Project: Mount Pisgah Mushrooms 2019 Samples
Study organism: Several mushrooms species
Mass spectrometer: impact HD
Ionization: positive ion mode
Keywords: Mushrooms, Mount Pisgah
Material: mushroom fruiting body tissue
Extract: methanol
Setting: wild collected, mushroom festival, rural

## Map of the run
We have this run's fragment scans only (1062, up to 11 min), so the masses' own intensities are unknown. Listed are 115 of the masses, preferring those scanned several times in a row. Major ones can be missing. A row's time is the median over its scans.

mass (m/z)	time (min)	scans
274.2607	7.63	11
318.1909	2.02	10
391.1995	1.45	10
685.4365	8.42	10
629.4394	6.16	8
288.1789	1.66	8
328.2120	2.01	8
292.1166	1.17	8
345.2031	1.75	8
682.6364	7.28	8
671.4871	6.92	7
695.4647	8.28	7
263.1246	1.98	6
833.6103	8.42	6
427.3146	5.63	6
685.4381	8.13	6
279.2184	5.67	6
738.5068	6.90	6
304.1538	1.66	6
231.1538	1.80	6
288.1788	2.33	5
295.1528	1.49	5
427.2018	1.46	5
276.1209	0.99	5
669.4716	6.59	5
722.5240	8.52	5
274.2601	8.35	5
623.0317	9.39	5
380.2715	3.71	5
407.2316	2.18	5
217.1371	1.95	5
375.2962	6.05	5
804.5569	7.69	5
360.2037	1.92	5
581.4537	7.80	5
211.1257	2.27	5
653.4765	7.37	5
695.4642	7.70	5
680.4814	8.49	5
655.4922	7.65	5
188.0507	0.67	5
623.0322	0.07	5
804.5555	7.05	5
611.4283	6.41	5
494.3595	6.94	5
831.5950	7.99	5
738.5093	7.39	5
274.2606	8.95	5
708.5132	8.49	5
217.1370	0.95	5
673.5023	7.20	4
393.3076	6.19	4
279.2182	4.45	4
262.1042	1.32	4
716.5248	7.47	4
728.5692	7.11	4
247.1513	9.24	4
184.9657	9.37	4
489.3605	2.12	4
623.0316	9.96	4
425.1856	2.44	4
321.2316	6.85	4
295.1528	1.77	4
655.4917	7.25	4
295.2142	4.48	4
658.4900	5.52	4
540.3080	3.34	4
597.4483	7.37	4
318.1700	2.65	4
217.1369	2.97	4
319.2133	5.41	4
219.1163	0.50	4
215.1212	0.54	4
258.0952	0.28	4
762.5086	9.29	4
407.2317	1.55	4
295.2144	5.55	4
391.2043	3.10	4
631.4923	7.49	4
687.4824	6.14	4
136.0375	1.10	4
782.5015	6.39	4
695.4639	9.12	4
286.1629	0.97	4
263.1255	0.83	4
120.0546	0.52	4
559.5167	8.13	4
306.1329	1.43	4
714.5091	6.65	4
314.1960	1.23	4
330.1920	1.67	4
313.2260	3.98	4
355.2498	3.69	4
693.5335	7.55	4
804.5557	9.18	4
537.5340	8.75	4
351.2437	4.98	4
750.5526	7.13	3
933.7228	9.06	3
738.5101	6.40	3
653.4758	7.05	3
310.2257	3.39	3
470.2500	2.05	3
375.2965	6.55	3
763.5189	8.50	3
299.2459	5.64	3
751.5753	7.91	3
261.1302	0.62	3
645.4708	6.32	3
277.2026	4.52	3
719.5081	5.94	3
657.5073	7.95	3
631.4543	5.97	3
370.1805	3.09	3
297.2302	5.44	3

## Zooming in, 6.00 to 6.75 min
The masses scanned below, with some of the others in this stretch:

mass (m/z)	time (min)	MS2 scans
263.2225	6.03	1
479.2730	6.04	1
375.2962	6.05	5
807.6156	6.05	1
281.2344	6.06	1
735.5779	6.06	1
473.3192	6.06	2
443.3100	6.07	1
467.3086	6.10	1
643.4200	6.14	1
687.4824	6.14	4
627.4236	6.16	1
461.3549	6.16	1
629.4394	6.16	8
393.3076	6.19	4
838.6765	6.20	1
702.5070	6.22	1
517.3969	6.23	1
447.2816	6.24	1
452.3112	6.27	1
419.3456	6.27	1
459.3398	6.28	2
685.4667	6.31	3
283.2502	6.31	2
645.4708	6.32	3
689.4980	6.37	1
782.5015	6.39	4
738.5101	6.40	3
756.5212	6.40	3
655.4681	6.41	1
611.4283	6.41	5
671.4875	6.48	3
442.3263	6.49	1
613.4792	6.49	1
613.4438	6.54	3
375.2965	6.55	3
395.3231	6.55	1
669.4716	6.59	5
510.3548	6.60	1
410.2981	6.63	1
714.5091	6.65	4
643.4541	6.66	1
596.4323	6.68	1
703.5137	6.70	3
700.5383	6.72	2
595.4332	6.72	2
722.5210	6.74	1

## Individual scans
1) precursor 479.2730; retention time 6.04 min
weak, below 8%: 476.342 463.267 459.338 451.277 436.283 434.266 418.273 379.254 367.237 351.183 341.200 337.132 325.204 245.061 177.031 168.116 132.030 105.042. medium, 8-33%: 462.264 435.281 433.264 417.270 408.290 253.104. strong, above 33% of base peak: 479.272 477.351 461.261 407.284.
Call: Precursor loses H2O to 461.261, CO2 to 435.281.

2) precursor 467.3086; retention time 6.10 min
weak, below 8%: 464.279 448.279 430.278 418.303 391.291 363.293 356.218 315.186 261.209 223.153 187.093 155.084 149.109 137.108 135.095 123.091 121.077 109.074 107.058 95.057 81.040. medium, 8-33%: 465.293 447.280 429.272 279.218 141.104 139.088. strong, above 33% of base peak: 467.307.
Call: Fragments with one fitting formula: 137.108 C8H13N2+, 123.091 C7H11N2+.

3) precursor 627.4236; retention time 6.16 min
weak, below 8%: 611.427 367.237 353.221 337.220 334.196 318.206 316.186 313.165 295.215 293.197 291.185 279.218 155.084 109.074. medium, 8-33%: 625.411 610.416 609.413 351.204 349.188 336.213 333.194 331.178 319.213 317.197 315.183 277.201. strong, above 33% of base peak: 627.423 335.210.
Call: Precursor loses H2O to 609.413. Candidate ion formulas, none certain: C33H59N2O9+ 0.45.

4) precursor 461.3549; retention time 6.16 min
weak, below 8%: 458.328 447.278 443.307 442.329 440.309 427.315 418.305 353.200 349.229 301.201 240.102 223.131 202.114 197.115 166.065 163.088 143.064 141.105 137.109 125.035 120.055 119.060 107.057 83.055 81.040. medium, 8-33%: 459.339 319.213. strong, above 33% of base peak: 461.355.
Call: Fragments with one fitting formula: 120.055 C6H6N3+, 119.060 C7H7N2+.

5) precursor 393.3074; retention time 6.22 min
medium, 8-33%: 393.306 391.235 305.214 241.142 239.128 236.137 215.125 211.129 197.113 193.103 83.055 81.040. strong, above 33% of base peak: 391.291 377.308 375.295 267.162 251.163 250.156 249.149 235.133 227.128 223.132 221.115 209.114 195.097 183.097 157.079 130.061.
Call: Precursor loses H2O to 375.295.

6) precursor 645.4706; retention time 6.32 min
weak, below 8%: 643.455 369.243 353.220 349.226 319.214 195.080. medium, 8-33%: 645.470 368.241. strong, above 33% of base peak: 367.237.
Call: Ion formula probably C37H66NaO7+. This scan alone may not settle the call. Some main peaks are unassigned, so the spectrum may be mixed.

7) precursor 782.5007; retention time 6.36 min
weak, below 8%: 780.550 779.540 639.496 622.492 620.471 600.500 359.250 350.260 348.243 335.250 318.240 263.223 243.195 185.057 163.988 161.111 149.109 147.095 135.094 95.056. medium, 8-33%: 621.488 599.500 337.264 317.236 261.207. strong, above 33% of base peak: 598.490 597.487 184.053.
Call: Level 3: PS 36:5 | C42H72NO10P | [M+H]+.
Annotated peaks:
  639.496 = C41H67O5+
  317.236 = C20H31NO2+•
  263.223 = C14H31O4+
  261.207 = C14H29O4+
  243.195 = C14H27O3+

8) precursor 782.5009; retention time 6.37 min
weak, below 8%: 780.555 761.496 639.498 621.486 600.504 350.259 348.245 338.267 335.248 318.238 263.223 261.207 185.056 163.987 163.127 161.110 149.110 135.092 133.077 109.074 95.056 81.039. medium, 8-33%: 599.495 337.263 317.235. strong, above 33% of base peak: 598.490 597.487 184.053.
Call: Fragments are those of a phosphatidylserine. Mass fits PS 36:5, C42H72NO10P, as [M+H]+.
Annotated peaks:
  639.498 = C41H67O5+
  263.223 = C14H31O4+
  261.207 = C14H29O4+

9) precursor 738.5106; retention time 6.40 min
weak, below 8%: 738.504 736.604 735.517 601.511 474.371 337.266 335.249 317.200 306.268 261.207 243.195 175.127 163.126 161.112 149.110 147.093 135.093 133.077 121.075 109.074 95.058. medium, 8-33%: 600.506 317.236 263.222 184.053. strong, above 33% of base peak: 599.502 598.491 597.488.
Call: phosphatidylethanolamine; PE 36:5; C41H72NO8P; [M+H]+.
Annotated peaks:
  738.504 = C41H73NO8P+ precursor
  599.502 = C39H67O4+
  597.488 = C39H65O4+
  474.371 = C26H53NO4P+
  317.236 = C20H31NO2+•
  263.222 = C14H31O4+
  261.207 = C14H29O4+

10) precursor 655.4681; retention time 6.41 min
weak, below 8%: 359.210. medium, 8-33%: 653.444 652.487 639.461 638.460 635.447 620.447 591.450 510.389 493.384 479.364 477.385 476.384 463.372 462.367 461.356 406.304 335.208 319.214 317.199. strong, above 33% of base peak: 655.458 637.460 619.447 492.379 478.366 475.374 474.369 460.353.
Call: Precursor loses 2 H2O to 619.447. Candidate ion formulas, none certain: C39H63N2O6+ 0.37.

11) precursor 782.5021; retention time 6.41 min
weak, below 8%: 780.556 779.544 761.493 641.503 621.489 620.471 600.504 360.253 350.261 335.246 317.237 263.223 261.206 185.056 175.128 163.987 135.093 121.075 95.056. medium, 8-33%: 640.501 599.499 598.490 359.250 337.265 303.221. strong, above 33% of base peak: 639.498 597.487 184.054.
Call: phosphatidylserine; PS 36:5; C42H72NO10P; [M+H]+.
Annotated peaks:
  639.498 = C41H67O5+
  261.206 = C14H29O4+

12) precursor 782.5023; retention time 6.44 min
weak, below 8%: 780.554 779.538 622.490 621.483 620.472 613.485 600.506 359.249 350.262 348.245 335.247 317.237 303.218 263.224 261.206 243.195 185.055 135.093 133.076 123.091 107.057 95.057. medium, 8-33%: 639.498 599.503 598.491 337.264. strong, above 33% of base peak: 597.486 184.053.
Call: phosphatidylserine; PS 36:5; C42H72NO10P; [M+H]+.
Annotated peaks:
  639.498 = C41H67O5+
  599.503 = C39H67O4+
  261.206 = C14H29O4+

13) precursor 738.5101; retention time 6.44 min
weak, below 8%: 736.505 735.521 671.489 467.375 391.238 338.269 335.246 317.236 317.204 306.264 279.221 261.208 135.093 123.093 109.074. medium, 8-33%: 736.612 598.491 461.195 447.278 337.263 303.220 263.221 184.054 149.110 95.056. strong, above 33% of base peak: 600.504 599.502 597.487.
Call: phosphatidylethanolamine; PE 36:5; C41H72NO8P; [M+H]+.
Annotated peaks:
  599.502 = C39H67O4+
  597.487 = C39H65O4+
  391.238 = C23H36O3P+
  338.269 = C20H36NO3+
  337.263 = C20H35NO3+•
  306.264 = C16H36NO4+
  303.220 = C19H29NO2+•
  263.221 = C14H31O4+

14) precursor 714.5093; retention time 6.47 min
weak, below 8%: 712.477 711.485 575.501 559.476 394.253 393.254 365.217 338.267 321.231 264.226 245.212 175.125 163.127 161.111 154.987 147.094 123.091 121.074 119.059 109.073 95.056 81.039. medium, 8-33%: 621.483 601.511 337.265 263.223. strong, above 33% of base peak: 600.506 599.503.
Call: Ion formula probably C39H73NO8P+.
Annotated peaks:
  621.483 = C34H70O7P+ loss of C5H3NO
  393.254 = C23H38O3P+
  263.223 = C14H31O4+
  245.212 = C14H29O3+

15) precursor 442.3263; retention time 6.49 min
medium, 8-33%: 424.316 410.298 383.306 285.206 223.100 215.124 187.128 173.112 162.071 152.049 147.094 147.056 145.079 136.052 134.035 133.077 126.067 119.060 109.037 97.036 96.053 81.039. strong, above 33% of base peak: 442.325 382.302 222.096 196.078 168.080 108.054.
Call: Precursor loses H2O to 424.316, CH4O to 410.298. Fragments with one fitting formula: 119.060 C7H7N2+.

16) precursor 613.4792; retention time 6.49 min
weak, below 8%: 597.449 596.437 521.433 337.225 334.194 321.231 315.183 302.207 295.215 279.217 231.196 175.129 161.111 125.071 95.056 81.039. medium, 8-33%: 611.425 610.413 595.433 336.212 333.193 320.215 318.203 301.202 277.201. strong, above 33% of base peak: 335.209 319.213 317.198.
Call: Candidate ion formulas, none certain: C34H65N2O7+ 0.13.

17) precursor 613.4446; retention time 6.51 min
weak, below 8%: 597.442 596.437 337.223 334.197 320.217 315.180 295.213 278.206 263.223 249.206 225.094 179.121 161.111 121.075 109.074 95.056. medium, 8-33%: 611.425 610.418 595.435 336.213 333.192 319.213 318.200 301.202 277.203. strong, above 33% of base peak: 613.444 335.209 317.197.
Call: Ion formula probably C38H61O6+. This scan alone may not settle the call.

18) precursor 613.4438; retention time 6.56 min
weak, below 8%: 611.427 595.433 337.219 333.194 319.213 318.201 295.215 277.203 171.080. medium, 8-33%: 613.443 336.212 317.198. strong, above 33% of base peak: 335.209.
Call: Ion formula probably C38H61O6+. This scan alone may not settle the call. Some main peaks are unassigned, so the spectrum may be mixed.

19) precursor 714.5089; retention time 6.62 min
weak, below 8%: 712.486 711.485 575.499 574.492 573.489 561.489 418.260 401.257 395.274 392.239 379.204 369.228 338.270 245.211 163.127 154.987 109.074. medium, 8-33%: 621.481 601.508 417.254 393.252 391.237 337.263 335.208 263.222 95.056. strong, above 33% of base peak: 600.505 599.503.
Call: Ion formula probably C39H73NO8P+.
Annotated peaks:
  573.489 = C37H65O4+
  561.489 = C36H65O4+
  391.237 = C22H33NO5+•
  337.263 = C20H35NO3+•
  263.222 = C14H31O4+
  245.211 = C14H29O3+

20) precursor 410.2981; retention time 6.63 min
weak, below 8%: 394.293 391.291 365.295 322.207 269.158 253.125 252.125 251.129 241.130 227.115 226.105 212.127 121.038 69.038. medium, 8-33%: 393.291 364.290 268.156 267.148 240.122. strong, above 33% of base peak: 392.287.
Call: Precursor loses H2O to 392.287, CH2O2 to 364.290.

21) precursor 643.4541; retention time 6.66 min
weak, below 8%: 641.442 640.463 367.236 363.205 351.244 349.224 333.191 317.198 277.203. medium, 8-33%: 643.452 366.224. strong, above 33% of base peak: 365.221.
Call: Ion formula probably C37H64NaO7+. This scan alone may not settle the call. Some main peaks are unassigned, so the spectrum may be mixed.

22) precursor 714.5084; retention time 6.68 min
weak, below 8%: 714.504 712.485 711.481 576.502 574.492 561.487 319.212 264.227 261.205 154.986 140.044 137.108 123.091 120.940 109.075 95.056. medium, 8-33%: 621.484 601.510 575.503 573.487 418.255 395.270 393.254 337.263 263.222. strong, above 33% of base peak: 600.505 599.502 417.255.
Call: Likely formula C39H72NO8P ([M+H]+, ion C39H73NO8P+).
Annotated peaks:
  714.504 = C39H73NO8P+ precursor
  621.484 = C34H70O7P+ loss of C5H3NO
  575.503 = C37H67O4+
  573.487 = C37H65O4+
  561.487 = C36H65O4+
  395.270 = C23H40O3P+
  393.254 = C23H38O3P+
  337.263 = C20H35NO3+•
  263.222 = C14H31O4+

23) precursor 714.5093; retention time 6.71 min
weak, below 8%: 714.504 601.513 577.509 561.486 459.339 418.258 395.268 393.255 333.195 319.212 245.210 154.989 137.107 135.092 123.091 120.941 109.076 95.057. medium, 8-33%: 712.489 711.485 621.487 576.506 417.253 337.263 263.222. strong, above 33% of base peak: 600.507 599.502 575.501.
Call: Ion formula probably C39H73NO8P+.
Annotated peaks:
  714.504 = C39H73NO8P+ precursor
  621.487 = C34H70O7P+ loss of C5H3NO
  575.501 = C37H67O4+
  561.486 = C36H65O4+
  393.255 = C23H38O3P+
  263.222 = C14H31O4+
  154.989 = C6H4O3P+

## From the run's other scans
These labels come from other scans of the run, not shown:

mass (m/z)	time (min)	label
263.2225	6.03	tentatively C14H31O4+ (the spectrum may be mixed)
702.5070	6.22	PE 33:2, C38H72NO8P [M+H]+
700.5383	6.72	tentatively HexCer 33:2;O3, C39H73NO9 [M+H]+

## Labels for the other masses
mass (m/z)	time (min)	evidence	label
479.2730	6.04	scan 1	unknown
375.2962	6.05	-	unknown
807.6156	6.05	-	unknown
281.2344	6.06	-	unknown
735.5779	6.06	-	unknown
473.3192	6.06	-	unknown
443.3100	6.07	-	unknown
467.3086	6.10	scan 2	unknown
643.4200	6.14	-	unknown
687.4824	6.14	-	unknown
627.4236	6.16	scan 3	unknown
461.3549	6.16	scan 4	unknown
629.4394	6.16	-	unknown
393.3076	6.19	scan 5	unknown
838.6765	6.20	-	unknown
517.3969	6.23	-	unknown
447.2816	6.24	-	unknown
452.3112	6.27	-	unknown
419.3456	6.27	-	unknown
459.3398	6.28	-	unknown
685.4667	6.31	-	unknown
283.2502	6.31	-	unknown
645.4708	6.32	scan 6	tentatively C37H66NaO7+ (the spectrum may be mixed)
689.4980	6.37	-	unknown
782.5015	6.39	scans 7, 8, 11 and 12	PS 36:5, C42H72NO10P [M+H]+
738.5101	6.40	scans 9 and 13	PE 36:5, C41H72NO8P [M+H]+
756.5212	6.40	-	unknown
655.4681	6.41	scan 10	unknown
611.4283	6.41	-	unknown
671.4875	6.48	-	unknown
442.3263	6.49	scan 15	unknown
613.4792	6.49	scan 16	unknown
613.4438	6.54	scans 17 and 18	tentatively C38H61O6+
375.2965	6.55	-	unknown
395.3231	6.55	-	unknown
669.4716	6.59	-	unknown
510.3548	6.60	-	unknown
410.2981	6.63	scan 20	unknown
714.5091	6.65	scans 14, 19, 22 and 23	probably C39H72NO8P [M+H]+
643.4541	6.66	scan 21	tentatively C37H64NaO7+ (the spectrum may be mixed)
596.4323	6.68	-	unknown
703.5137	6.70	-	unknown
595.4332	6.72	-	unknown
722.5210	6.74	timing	probably [M+Na]+ of the molecule that gives 700.5383 (tentatively HexCer 33:2;O3)

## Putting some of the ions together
- At 6.72 min, 2 masses probably come from one molecule, tentatively HexCer 33:2;O3 (C39H73NO9): 700.5383 [M+H]+ and 722.5210 [M+Na]+.